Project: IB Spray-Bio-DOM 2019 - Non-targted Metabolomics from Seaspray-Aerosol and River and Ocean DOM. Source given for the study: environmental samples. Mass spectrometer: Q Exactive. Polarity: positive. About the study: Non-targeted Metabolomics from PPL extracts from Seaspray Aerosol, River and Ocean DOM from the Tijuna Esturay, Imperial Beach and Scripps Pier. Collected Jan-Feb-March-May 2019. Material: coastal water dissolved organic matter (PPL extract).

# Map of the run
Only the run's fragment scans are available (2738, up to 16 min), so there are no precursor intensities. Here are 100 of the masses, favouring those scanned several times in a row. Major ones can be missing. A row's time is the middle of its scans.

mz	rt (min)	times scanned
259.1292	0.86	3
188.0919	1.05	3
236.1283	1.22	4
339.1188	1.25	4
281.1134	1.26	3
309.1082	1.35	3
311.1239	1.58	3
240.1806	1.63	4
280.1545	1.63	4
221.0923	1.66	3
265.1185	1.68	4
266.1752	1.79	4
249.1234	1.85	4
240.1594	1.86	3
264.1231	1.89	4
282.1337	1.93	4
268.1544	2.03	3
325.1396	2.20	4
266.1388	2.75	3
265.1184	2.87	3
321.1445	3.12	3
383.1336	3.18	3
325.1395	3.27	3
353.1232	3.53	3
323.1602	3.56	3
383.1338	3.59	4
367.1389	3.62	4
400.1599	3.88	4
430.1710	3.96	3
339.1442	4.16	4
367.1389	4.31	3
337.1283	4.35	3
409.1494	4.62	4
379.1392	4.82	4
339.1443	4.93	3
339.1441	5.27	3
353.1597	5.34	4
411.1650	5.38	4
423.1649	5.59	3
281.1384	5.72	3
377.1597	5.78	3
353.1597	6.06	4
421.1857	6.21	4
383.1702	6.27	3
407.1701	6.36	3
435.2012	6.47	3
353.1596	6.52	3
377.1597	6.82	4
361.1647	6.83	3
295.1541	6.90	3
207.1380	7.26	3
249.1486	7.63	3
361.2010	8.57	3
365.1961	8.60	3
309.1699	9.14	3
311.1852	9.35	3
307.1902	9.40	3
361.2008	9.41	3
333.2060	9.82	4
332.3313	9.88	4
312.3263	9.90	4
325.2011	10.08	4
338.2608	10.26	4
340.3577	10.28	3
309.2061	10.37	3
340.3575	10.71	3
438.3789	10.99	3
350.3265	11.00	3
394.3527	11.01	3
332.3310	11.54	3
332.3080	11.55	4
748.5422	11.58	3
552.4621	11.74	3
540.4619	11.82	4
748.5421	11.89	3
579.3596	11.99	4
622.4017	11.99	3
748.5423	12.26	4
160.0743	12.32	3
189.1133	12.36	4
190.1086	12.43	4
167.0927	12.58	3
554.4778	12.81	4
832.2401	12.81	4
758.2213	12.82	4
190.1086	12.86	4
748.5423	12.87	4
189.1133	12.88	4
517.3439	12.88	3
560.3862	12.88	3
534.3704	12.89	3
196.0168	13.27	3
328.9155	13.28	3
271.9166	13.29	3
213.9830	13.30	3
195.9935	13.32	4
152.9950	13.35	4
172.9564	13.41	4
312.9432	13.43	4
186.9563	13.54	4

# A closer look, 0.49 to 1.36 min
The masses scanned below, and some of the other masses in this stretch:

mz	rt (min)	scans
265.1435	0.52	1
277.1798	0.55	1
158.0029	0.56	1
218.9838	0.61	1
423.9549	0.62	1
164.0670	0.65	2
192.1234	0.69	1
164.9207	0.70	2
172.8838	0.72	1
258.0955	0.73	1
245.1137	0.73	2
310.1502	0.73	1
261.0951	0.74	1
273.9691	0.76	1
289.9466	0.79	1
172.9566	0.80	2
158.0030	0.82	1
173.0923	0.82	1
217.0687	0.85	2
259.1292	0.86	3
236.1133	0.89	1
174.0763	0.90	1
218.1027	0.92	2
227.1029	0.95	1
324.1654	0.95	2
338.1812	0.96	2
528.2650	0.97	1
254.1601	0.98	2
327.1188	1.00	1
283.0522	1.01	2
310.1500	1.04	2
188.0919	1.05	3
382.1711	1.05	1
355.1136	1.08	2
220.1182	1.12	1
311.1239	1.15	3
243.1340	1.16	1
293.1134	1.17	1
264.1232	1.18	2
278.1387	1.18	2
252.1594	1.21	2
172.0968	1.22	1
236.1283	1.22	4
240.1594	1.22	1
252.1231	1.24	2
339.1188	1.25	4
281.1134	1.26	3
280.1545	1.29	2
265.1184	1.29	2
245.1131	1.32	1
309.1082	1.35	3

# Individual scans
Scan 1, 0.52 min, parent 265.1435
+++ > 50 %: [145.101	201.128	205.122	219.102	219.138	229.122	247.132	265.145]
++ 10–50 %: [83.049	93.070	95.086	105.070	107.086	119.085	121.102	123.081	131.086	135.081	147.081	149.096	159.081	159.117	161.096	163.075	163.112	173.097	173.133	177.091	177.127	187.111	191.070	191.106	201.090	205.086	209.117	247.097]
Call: Mass differences fit H2O to 247.132, CH2O2 to 219.138, C2H6O to 219.102, C2H4O2 to 205.122. Low-mass fragments fit 173.133 C13H17+, 163.112 C11H15O+, 159.117 C12H15+, 145.101 C11H13+, 135.081 C9H11O+, 131.086 C10H11+, 123.081 C8H11O+, 121.102 C9H13+, 119.085 C9H11+, 107.086 C8H11+, 105.070 C8H9+, 95.086 C7H11+, 93.070 C7H9+, 83.049 C5H7O+.

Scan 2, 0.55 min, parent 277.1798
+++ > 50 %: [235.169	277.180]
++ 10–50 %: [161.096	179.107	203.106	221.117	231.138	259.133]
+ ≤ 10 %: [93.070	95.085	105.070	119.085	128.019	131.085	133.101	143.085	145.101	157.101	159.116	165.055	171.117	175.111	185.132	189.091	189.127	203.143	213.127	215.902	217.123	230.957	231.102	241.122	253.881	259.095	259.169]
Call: Ion C17H25O3+, likely [M+H]+ of C17H24O3; structure open. (p = 0.71).
Fragment ions:
- 277.180 precursor
- 259.169 C17H23O2+ (loss of H2O)
- 235.169 C15H23O2+ (loss of C2H2O)
- 231.138 C15H19O2+ (loss of C2H6O)
- 221.117 C13H17O3+ (loss of C4H8)
- 217.123 C14H17O2+ (loss of C3H8O)
- 213.127 C15H17O+
- 203.143 C14H19O+ (loss of C3H6O2)
- 203.106 C13H15O2+ (loss of C4H10O)
- 189.127 C13H17O+ (loss of C4H8O2)
- 189.091 C12H13O2+ (loss of C5H12O)
- 185.132 C14H17+ (loss of C3H8O3)
- 179.107 C11H15O2+ (loss of C6H10O)
- 175.111 C12H15O+
- 171.117 C13H15+
- 165.055 C9H9O3+
- 161.096 C11H13O+
- 159.116 C12H15+
- 157.101 C12H13+
- 145.101 C11H13+
- 143.085 C11H11+
- 133.101 C10H13+
- 131.085 C10H11+
- 119.085 C9H11+
- 105.070 C8H9+
- 95.085 C7H11+
- 93.070 C7H9+

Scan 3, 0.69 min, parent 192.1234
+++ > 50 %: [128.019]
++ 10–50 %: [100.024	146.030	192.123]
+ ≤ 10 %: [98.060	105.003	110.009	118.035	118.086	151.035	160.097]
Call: Best ion formula, uncertain: C8H18NO4+. Much of the strong signal is not assigned to this ion.

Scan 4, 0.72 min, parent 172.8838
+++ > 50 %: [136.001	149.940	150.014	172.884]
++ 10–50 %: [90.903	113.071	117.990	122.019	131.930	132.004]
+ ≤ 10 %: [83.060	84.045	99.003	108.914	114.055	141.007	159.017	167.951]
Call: Unassigned.

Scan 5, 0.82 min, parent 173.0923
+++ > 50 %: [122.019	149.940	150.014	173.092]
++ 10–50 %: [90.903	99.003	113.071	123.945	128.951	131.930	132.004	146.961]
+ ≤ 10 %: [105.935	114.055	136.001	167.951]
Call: Mass differences fit C2H4O2 to 113.071. Low-mass fragments fit 114.055 C5H8NO2+, 113.071 C5H9N2O+.

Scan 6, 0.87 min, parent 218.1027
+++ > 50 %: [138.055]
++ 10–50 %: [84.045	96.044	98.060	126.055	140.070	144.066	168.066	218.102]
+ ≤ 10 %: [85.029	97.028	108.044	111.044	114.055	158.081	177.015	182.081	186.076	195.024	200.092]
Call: Ion formula C9H16NO5+; adduct and structure open. (p = 1.00). Likely class: Organooxygen compounds.
Fragment ions:
- 218.102 precursor
- 200.092 C9H14NO4+ (loss of H2O)
- 186.076 C8H12NO4+ (loss of CH4O)
- 182.081 C9H12NO3+ (loss of 2 H2O)
- 168.066 C8H10NO3+
- 158.081 C7H12NO3+ (loss of C2H4O2)
- 144.066 C6H10NO3+ (loss of C3H6O2)
- 140.070 C7H10NO2+ (loss of C2H6O3)
- 138.055 C7H8NO2+
- 126.055 C6H8NO2+ (loss of C3H8O3)
- 114.055 C5H8NO2+
- 111.044 C6H7O2+
- 108.044 C6H6NO+
- 98.060 C5H8NO+
- 97.028 C5H5O2+
- 96.044 C5H6NO+
- 85.029 C4H5O2+
- 84.045 C4H6NO+

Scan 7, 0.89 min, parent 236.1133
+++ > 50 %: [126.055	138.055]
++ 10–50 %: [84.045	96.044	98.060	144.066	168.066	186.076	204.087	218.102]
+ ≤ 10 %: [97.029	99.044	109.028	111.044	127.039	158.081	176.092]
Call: [M+H]+ of C9H17NO6; probably Methyl 2-acetamido-2-deoxy-glucopyranoside, COC1OC(CO)C(O)C(O)C1NC(C)=O or a near isomer. (p = 0.78). Likely class: Organooxygen compounds.
Fragment ions:
- 218.102 C9H16NO5+ (loss of H2O)
- 204.087 C8H14NO5+ (loss of CH4O)
- 186.076 C8H12NO4+
- 176.092 C7H14NO4+ (loss of C2H4O2)
- 168.066 C8H10NO3+
- 158.081 C7H12NO3+ (loss of C2H6O3)
- 144.066 C6H10NO3+ (loss of C3H8O3)
- 138.055 C7H8NO2+
- 127.039 C6H7O3+
- 126.055 C6H8NO2+
- 111.044 C6H7O2+
- 109.028 C6H5O2+
- 99.044 C5H7O2+
- 98.060 C5H8NO+
- 97.029 C5H5O2+
- 96.044 C5H6NO+
- 84.045 C4H6NO+

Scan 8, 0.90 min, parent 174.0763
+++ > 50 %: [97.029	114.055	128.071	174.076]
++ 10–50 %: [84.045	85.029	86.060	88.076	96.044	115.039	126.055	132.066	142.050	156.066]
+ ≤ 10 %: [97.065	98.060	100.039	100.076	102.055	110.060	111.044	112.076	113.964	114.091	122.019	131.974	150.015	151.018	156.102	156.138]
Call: Ion C7H12NO4+, likely [M+H]+ of C7H11NO4; structure open. (p = 0.90).
Fragment ions:
- 174.076 precursor
- 156.066 C7H10NO3+ (loss of H2O)
- 142.050 C6H8NO3+ (loss of CH4O)
- 132.066 C5H10NO3+ (loss of C2H2O)
- 128.071 C6H10NO2+ (loss of CH2O2)
- 126.055 C6H8NO2+ (loss of CH4O2)
- 115.039 C5H7O3+ (loss of C2H5NO)
- 114.055 C5H8NO2+ (loss of C2H4O2)
- 112.076 C6H10NO+ (loss of CH2O3)
- 111.044 C6H7O2+ (loss of CH5NO2)
- 110.060 C6H8NO+ (loss of CH2O2 + H2O)
- 102.055 C4H8NO2+ (loss of C3H4O2)
- 100.076 C5H10NO+ (loss of C2H2O3)
- 100.039 C4H6NO2+ (loss of C3H6O2)
- 98.060 C5H8NO+ (loss of C2H4O3)
- 97.065 C6H9O+ (loss of CH3NO3)
- 97.029 C5H5O2+ (loss of C2H7NO2)
- 96.044 C5H6NO+ (loss of C2H6O3)
- 88.076 C4H10NO+ (loss of C3H2O3)
- 86.060 C4H8NO+ (loss of C3H4O3)
- 85.029 C4H5O2+ (loss of C3H7NO2)
- 84.045 C4H6NO+ (loss of C3H6O3)

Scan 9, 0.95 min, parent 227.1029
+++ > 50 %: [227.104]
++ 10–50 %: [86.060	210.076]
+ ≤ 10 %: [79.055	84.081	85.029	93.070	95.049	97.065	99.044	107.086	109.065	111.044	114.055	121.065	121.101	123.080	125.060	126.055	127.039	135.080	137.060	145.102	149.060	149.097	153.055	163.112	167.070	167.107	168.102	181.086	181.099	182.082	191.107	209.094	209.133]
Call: Ion formula C10H15N2O4+; adduct and structure open. (p = 0.98). Likely class: Carboxylic acids and derivatives.
Fragment ions:
- 227.104 precursor
- 210.076 C10H12NO4+ (loss of NH3)
- 182.082 C9H12NO3+ (loss of CH3NO)
- 168.102 C9H14NO2+ (loss of CHNO2)
- 167.070 C9H11O3+ (loss of CH4N2O)
- 153.055 C8H9O3+ (loss of C2H6N2O)
- 149.060 C9H9O2+ (loss of CH6N2O2)
- 137.060 C8H9O2+ (loss of C2H6N2O2)
- 135.080 C9H11O+ (loss of CH4N2O3)
- 127.039 C6H7O3+
- 126.055 C6H8NO2+
- 125.060 C7H9O2+
- 123.080 C8H11O+
- 121.101 C9H13+
- 121.065 C8H9O+
- 114.055 C5H8NO2+
- 111.044 C6H7O2+
- 109.065 C7H9O+
- 107.086 C8H11+
- 99.044 C5H7O2+
- 97.065 C6H9O+
- 95.049 C6H7O+
- 93.070 C7H9+
- 86.060 C4H8NO+
- 85.029 C4H5O2+
- 84.081 C5H10N+
- 79.055 C6H7+

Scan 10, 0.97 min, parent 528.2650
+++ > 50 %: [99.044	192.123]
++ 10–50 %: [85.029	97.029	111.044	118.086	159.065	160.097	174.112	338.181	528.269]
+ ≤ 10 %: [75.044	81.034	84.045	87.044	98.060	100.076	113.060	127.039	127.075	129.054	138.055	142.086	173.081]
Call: Ion C22H42NO13+, likely [M+H]+ of C22H41NO13; structure open. (p = 0.93). Likely class: Organooxygen compounds.
Fragment ions:
- 528.269 precursor
- 338.181 C14H28NO8+
- 192.123 C8H18NO4+
- 174.112 C8H16NO3+
- 173.081 C8H13O4+
- 160.097 C7H14NO3+
- 159.065 C7H11O4+
- 142.086 C7H12NO2+
- 138.055 C7H8NO2+
- 129.054 C6H9O3+
- 127.075 C7H11O2+
- 127.039 C6H7O3+
- 118.086 C5H12NO2+
- 113.060 C6H9O2+
- 111.044 C6H7O2+
- 100.076 C5H10NO+
- 99.044 C5H7O2+
- 98.060 C5H8NO+
- 97.029 C5H5O2+
- 87.044 C4H7O2+
- 85.029 C4H5O2+
- 84.045 C4H6NO+
- 81.034 C5H5O+
- 75.044 C3H7O2+

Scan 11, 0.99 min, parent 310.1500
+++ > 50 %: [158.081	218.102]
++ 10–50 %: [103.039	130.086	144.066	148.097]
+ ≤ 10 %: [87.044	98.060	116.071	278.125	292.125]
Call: Ion C12H24NO8+, likely [M+H]+ of C12H23NO8; structure open. (p = 0.91).
Fragment ions:
- 218.102 C9H16NO5+ (loss of C3H8O3)
- 158.081 C7H12NO3+
- 148.097 C6H14NO3+
- 144.066 C6H10NO3+
- 130.086 C6H12NO2+
- 116.071 C5H10NO2+
- 103.039 C4H7O3+
- 98.060 C5H8NO+
- 87.044 C4H7O2+
Possible structures for C12H23NO8 [M+H]+ (probability):
- COC1OC(CC2(CO)NCC(O)C2O)C(O)C(O)C1O, p=0.07
- COC1OC(CN2CC(O)C(O)C2CO)C(O)C(O)C1O, p=0.05
- something else, p=0.88

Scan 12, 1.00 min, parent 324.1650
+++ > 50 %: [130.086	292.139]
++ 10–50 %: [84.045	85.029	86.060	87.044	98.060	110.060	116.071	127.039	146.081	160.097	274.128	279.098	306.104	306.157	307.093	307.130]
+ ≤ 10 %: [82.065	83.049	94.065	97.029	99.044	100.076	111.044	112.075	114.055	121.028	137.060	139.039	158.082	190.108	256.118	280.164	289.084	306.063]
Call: Best ion formula, uncertain: C13H26NO8+. (p = 0.69).
Fragment ions:
- 292.139 C12H22NO7+ (loss of CH4O)
- 274.128 C12H20NO6+
- 256.118 C12H18NO5+
- 190.108 C8H16NO4+
- 160.097 C7H14NO3+
- 158.082 C7H12NO3+
- 146.081 C6H12NO3+
- 139.039 C7H7O3+
- 137.060 C8H9O2+
- 130.086 C6H12NO2+
- 127.039 C6H7O3+
- 121.028 C7H5O2+
- 116.071 C5H10NO2+
- 114.055 C5H8NO2+
- 112.075 C6H10NO+
- 111.044 C6H7O2+
- 110.060 C6H8NO+
- 100.076 C5H10NO+
- 99.044 C5H7O2+
- 98.060 C5H8NO+
- 97.029 C5H5O2+
- 94.065 C6H8N+
- 87.044 C4H7O2+
- 86.060 C4H8NO+
- 85.029 C4H5O2+
- 84.045 C4H6NO+
- 83.049 C5H7O+
- 82.065 C5H8N+

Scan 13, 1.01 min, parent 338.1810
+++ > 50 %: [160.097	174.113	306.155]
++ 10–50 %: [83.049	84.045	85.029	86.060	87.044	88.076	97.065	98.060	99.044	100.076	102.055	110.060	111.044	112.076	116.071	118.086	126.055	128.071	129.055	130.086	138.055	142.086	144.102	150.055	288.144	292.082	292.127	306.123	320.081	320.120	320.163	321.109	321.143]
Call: Ion C14H28NO8+, likely [M+H]+ of C14H27NO8; structure open. (p = 0.96). Likely class: Organooxygen compounds.
Fragment ions:
- 306.155 C13H24NO7+ (loss of CH4O)
- 288.144 C13H22NO6+
- 174.113 C8H16NO3+
- 160.097 C7H14NO3+
- 150.055 C8H8NO2+
- 144.102 C7H14NO2+
- 142.086 C7H12NO2+
- 138.055 C7H8NO2+
- 130.086 C6H12NO2+
- 129.055 C6H9O3+
- 128.071 C6H10NO2+
- 126.055 C6H8NO2+
- 118.086 C5H12NO2+
- 116.071 C5H10NO2+
- 112.076 C6H10NO+
- 111.044 C6H7O2+
- 110.060 C6H8NO+
- 102.055 C4H8NO2+
- 100.076 C5H10NO+
- 99.044 C5H7O2+
- 98.060 C5H8NO+
- 97.065 C6H9O+
- 88.076 C4H10NO+
- 87.044 C4H7O2+
- 86.060 C4H8NO+
- 85.029 C4H5O2+
- 84.045 C4H6NO+
- 83.049 C5H7O+

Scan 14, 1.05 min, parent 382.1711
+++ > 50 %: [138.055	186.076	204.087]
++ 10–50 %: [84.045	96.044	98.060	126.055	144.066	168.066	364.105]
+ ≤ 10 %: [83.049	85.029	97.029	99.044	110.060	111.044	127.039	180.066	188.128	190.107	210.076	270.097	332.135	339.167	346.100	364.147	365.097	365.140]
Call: Ion C15H28NO10+, likely [M+H]+ of C15H27NO10; structure open. (p = 0.97). Likely class: Organooxygen compounds.
Fragment ions:
- 332.135 C14H22NO8+
- 270.097 C12H16NO6+
- 210.076 C10H12NO4+
- 204.087 C8H14NO5+
- 190.107 C8H16NO4+
- 188.128 C9H18NO3+
- 186.076 C8H12NO4+
- 180.066 C9H10NO3+
- 168.066 C8H10NO3+
- 144.066 C6H10NO3+
- 138.055 C7H8NO2+
- 127.039 C6H7O3+
- 126.055 C6H8NO2+
- 111.044 C6H7O2+
- 110.060 C6H8NO+
- 99.044 C5H7O2+
- 98.060 C5H8NO+
- 97.029 C5H5O2+
- 96.044 C5H6NO+
- 85.029 C4H5O2+
- 84.045 C4H6NO+
- 83.049 C5H7O+

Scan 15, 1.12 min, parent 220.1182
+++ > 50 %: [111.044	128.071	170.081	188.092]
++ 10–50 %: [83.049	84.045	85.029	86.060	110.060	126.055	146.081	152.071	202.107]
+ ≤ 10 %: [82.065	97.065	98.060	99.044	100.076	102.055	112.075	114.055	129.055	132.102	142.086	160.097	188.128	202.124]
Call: Ion C9H18NO5+, likely [M+H]+ of C9H17NO5; structure open. (p = 0.99). Likely class: Organooxygen compounds.
Fragment ions:
- 202.107 C9H16NO4+ (loss of H2O)
- 188.092 C8H14NO4+ (loss of CH4O)
- 170.081 C8H12NO3+
- 160.097 C7H14NO3+ (loss of C2H4O2)
- 152.071 C8H10NO2+
- 146.081 C6H12NO3+ (loss of C3H6O2)
- 142.086 C7H12NO2+ (loss of C2H6O3)
- 132.102 C6H14NO2+ (loss of C3H4O3)
- 129.055 C6H9O3+ (loss of C3H9NO2)
- 128.071 C6H10NO2+ (loss of C3H8O3)
- 126.055 C6H8NO2+
- 114.055 C5H8NO2+
- 112.075 C6H10NO+
- 111.044 C6H7O2+
- 110.060 C6H8NO+
- 102.055 C4H8NO2+
- 100.076 C5H10NO+
- 99.044 C5H7O2+
- 98.060 C5H8NO+
- 97.065 C6H9O+
- 86.060 C4H8NO+
- 85.029 C4H5O2+
- 84.045 C4H6NO+
- 83.049 C5H7O+
- 82.065 C5H8N+

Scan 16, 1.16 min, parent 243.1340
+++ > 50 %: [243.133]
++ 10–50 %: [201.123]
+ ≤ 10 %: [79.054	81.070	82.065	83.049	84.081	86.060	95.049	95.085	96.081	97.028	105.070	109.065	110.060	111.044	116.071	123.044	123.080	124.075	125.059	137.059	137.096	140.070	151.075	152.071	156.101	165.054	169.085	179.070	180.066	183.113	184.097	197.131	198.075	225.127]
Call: Ion formula C11H19N2O4+; adduct and structure open. (p = 0.99).
Fragment ions:
- 243.133 precursor
- 201.123 C9H17N2O3+ (loss of C2H2O)
- 184.097 C9H14NO3+ (loss of C2H5NO)
- 183.113 C9H15N2O2+ (loss of C2H4O2)
- 180.066 C9H10NO3+
- 179.070 C10H11O3+
- 169.085 C9H13O3+ (loss of C2H6N2O)
- 165.054 C9H9O3+
- 156.101 C8H14NO2+ (loss of C3H5NO2)
- 152.071 C8H10NO2+ (loss of C3H9NO2)
- 151.075 C9H11O2+ (loss of C2H8N2O2)
- 140.070 C7H10NO2+
- 137.096 C9H13O+
- 137.059 C8H9O2+
- 125.059 C7H9O2+
- 124.075 C7H10NO+
- 123.080 C8H11O+
- 123.044 C7H7O2+
- 116.071 C5H10NO2+
- 111.044 C6H7O2+
- 110.060 C6H8NO+
- 109.065 C7H9O+
- 105.070 C8H9+
- 97.028 C5H5O2+
- 96.081 C6H10N+
- 95.085 C7H11+
- 95.049 C6H7O+
- 86.060 C4H8NO+
- 84.081 C5H10N+
- 83.049 C5H7O+
- 82.065 C5H8N+
- 81.070 C6H9+
- 79.054 C6H7+

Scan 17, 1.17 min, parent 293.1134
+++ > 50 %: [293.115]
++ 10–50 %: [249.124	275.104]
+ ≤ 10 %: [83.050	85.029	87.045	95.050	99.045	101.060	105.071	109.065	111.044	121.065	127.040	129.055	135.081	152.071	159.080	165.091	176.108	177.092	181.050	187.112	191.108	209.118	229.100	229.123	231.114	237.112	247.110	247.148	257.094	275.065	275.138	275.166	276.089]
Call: Mass differences fit H2O to 275.104, CO2 to 249.124. Low-mass fragments fit 165.091 C10H13O2+, 152.071 C8H10NO2+, 129.055 C6H9O3+, 121.065 C8H9O+, 111.044 C6H7O2+, 101.060 C5H9O2+, 99.045 C5H7O2+, 95.050 C6H7O+, 85.029 C4H5O2+, 83.050 C5H7O+.

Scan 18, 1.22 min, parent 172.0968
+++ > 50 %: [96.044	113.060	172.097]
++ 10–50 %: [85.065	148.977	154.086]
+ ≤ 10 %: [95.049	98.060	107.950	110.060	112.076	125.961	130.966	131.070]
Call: Ion formula C8H14NO3+; adduct and structure open. (p = 0.99).
Fragment ions:
- 172.097 precursor
- 154.086 C8H12NO2+ (loss of H2O)
- 131.070 C6H11O3+ (loss of C2H3N)
- 113.060 C6H9O2+ (loss of C2H5NO)
- 112.076 C6H10NO+ (loss of C2H4O2)
- 110.060 C6H8NO+ (loss of C2H6O2)
- 98.060 C5H8NO+ (loss of C3H6O2)
- 96.044 C5H6NO+ (loss of C3H8O2)
- 95.049 C6H7O+ (loss of C2H7NO2)
- 85.065 C5H9O+ (loss of C3H5NO2)

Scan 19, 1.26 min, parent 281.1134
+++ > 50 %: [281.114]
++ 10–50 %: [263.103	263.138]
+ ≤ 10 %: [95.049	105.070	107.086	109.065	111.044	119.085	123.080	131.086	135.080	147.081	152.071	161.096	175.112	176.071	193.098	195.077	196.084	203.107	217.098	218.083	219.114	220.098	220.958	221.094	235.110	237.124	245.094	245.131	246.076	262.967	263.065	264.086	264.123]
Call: Ion formula C13H17N2O5+; adduct and structure open. (p = 0.99).
Fragment ions:
- 281.114 precursor
- 264.086 C13H14NO5+ (loss of NH3)
- 263.103 C13H15N2O4+ (loss of H2O)
- 246.076 C13H12NO4+ (loss of H2O + NH3)
- 237.124 C12H17N2O3+ (loss of CO2)
- 220.098 C12H14NO3+ (loss of CH3NO2)
- 217.098 C12H13N2O2+ (loss of CH2O2 + H2O)
- 196.084 C9H12N2O3+•
- 195.077 C9H11N2O3+ (loss of C4H6O2)
- 193.098 C10H13N2O2+ (loss of C3H4O3)
- 176.071 C10H10NO2+
- 175.112 C12H15O+
- 161.096 C11H13O+
- 152.071 C8H10NO2+
- 147.081 C10H11O+
- 135.080 C9H11O+
- 131.086 C10H11+
- 123.080 C8H11O+
- 119.085 C9H11+
- 111.044 C6H7O2+
- 109.065 C7H9O+
- 107.086 C8H11+
- 105.070 C8H9+
- 95.049 C6H7O+

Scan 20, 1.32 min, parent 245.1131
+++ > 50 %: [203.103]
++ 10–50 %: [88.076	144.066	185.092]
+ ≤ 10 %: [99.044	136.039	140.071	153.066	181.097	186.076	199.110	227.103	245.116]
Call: Ion formula C10H17N2O5+; adduct and structure open. (p = 1.00). Likely class: Carboxylic acids and derivatives.
Fragment ions:
- 245.116 precursor
- 227.103 C10H15N2O4+ (loss of H2O)
- 203.103 C8H15N2O4+ (loss of C2H2O)
- 186.076 C8H12NO4+ (loss of C2H5NO)
- 185.092 C8H13N2O3+ (loss of C2H4O2)
- 181.097 C9H13N2O2+ (loss of CH2O2 + H2O)
- 153.066 C7H9N2O2+ (loss of C3H8O3)
- 144.066 C6H10NO3+
- 140.071 C7H10NO2+
- 136.039 C7H6NO2+
- 99.044 C5H7O2+
- 88.076 C4H10NO+

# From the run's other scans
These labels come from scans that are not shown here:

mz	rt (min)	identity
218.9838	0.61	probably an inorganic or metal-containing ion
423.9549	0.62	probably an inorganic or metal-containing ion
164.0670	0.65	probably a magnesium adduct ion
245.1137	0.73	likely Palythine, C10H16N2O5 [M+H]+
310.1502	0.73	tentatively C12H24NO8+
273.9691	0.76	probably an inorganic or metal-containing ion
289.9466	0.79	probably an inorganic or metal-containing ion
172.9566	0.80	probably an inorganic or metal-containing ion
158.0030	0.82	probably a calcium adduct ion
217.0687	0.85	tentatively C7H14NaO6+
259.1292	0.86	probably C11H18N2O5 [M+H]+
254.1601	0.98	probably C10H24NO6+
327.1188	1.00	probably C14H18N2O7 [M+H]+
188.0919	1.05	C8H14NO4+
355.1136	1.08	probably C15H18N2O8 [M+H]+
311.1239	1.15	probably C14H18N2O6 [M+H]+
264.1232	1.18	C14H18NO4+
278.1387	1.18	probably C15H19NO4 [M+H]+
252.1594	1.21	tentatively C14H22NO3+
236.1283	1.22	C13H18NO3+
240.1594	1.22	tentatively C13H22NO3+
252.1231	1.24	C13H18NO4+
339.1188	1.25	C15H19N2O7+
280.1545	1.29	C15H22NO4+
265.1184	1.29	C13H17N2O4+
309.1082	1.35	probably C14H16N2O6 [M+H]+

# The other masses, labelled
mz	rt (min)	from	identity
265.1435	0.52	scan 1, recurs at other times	unlabelled (perhaps background, or a peak's tail)
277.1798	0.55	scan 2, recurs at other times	probably C17H24O3 [M+H]+ (perhaps background, or a peak's tail)
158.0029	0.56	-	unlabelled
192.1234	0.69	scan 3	tentatively C8H18NO4+ (the spectrum may be mixed)
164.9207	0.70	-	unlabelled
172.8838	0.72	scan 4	unlabelled
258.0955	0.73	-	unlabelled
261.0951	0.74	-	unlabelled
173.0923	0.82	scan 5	unlabelled
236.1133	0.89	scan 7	likely Methyl 2-acetamido-2-deoxy-glucopyranoside or an isomer, C9H17NO6 [M+H]+
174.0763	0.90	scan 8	probably C7H11NO4 [M+H]+
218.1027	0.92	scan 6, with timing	probably [M+H-H2O]+ of the molecule that gives 236.1133 (likely Methyl 2-acetamido-2-deoxy-glucopyranoside or an isomer)
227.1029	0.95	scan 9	C10H15N2O4+
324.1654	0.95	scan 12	tentatively C13H26NO8+
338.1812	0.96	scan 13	probably C14H27NO8 [M+H]+
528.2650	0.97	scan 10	probably C22H41NO13 [M+H]+
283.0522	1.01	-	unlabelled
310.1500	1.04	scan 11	probably C12H23NO8 [M+H]+
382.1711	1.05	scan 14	probably C15H27NO10 [M+H]+
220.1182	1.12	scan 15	probably C9H17NO5 [M+H]+
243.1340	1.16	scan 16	C11H19N2O4+
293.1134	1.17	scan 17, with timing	probably [M+H-H2O]+ of the molecule that gives 311.1239 (C14H18N2O6)
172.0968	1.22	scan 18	C8H14NO3+
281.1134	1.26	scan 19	C13H17N2O5+
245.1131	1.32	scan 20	C10H17N2O5+

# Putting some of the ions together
- At 0.89 min, 2 masses probably come from one molecule, likely Methyl 2-acetamido-2-deoxy-glucopyranoside or an isomer (C9H17NO6): 236.1133 [M+H]+ and 218.1027 [M+H-H2O]+.
- At 1.15 min, 2 masses probably come from one molecule, C14H18N2O6: 311.1239 [M+H]+ and 293.1134 [M+H-H2O]+.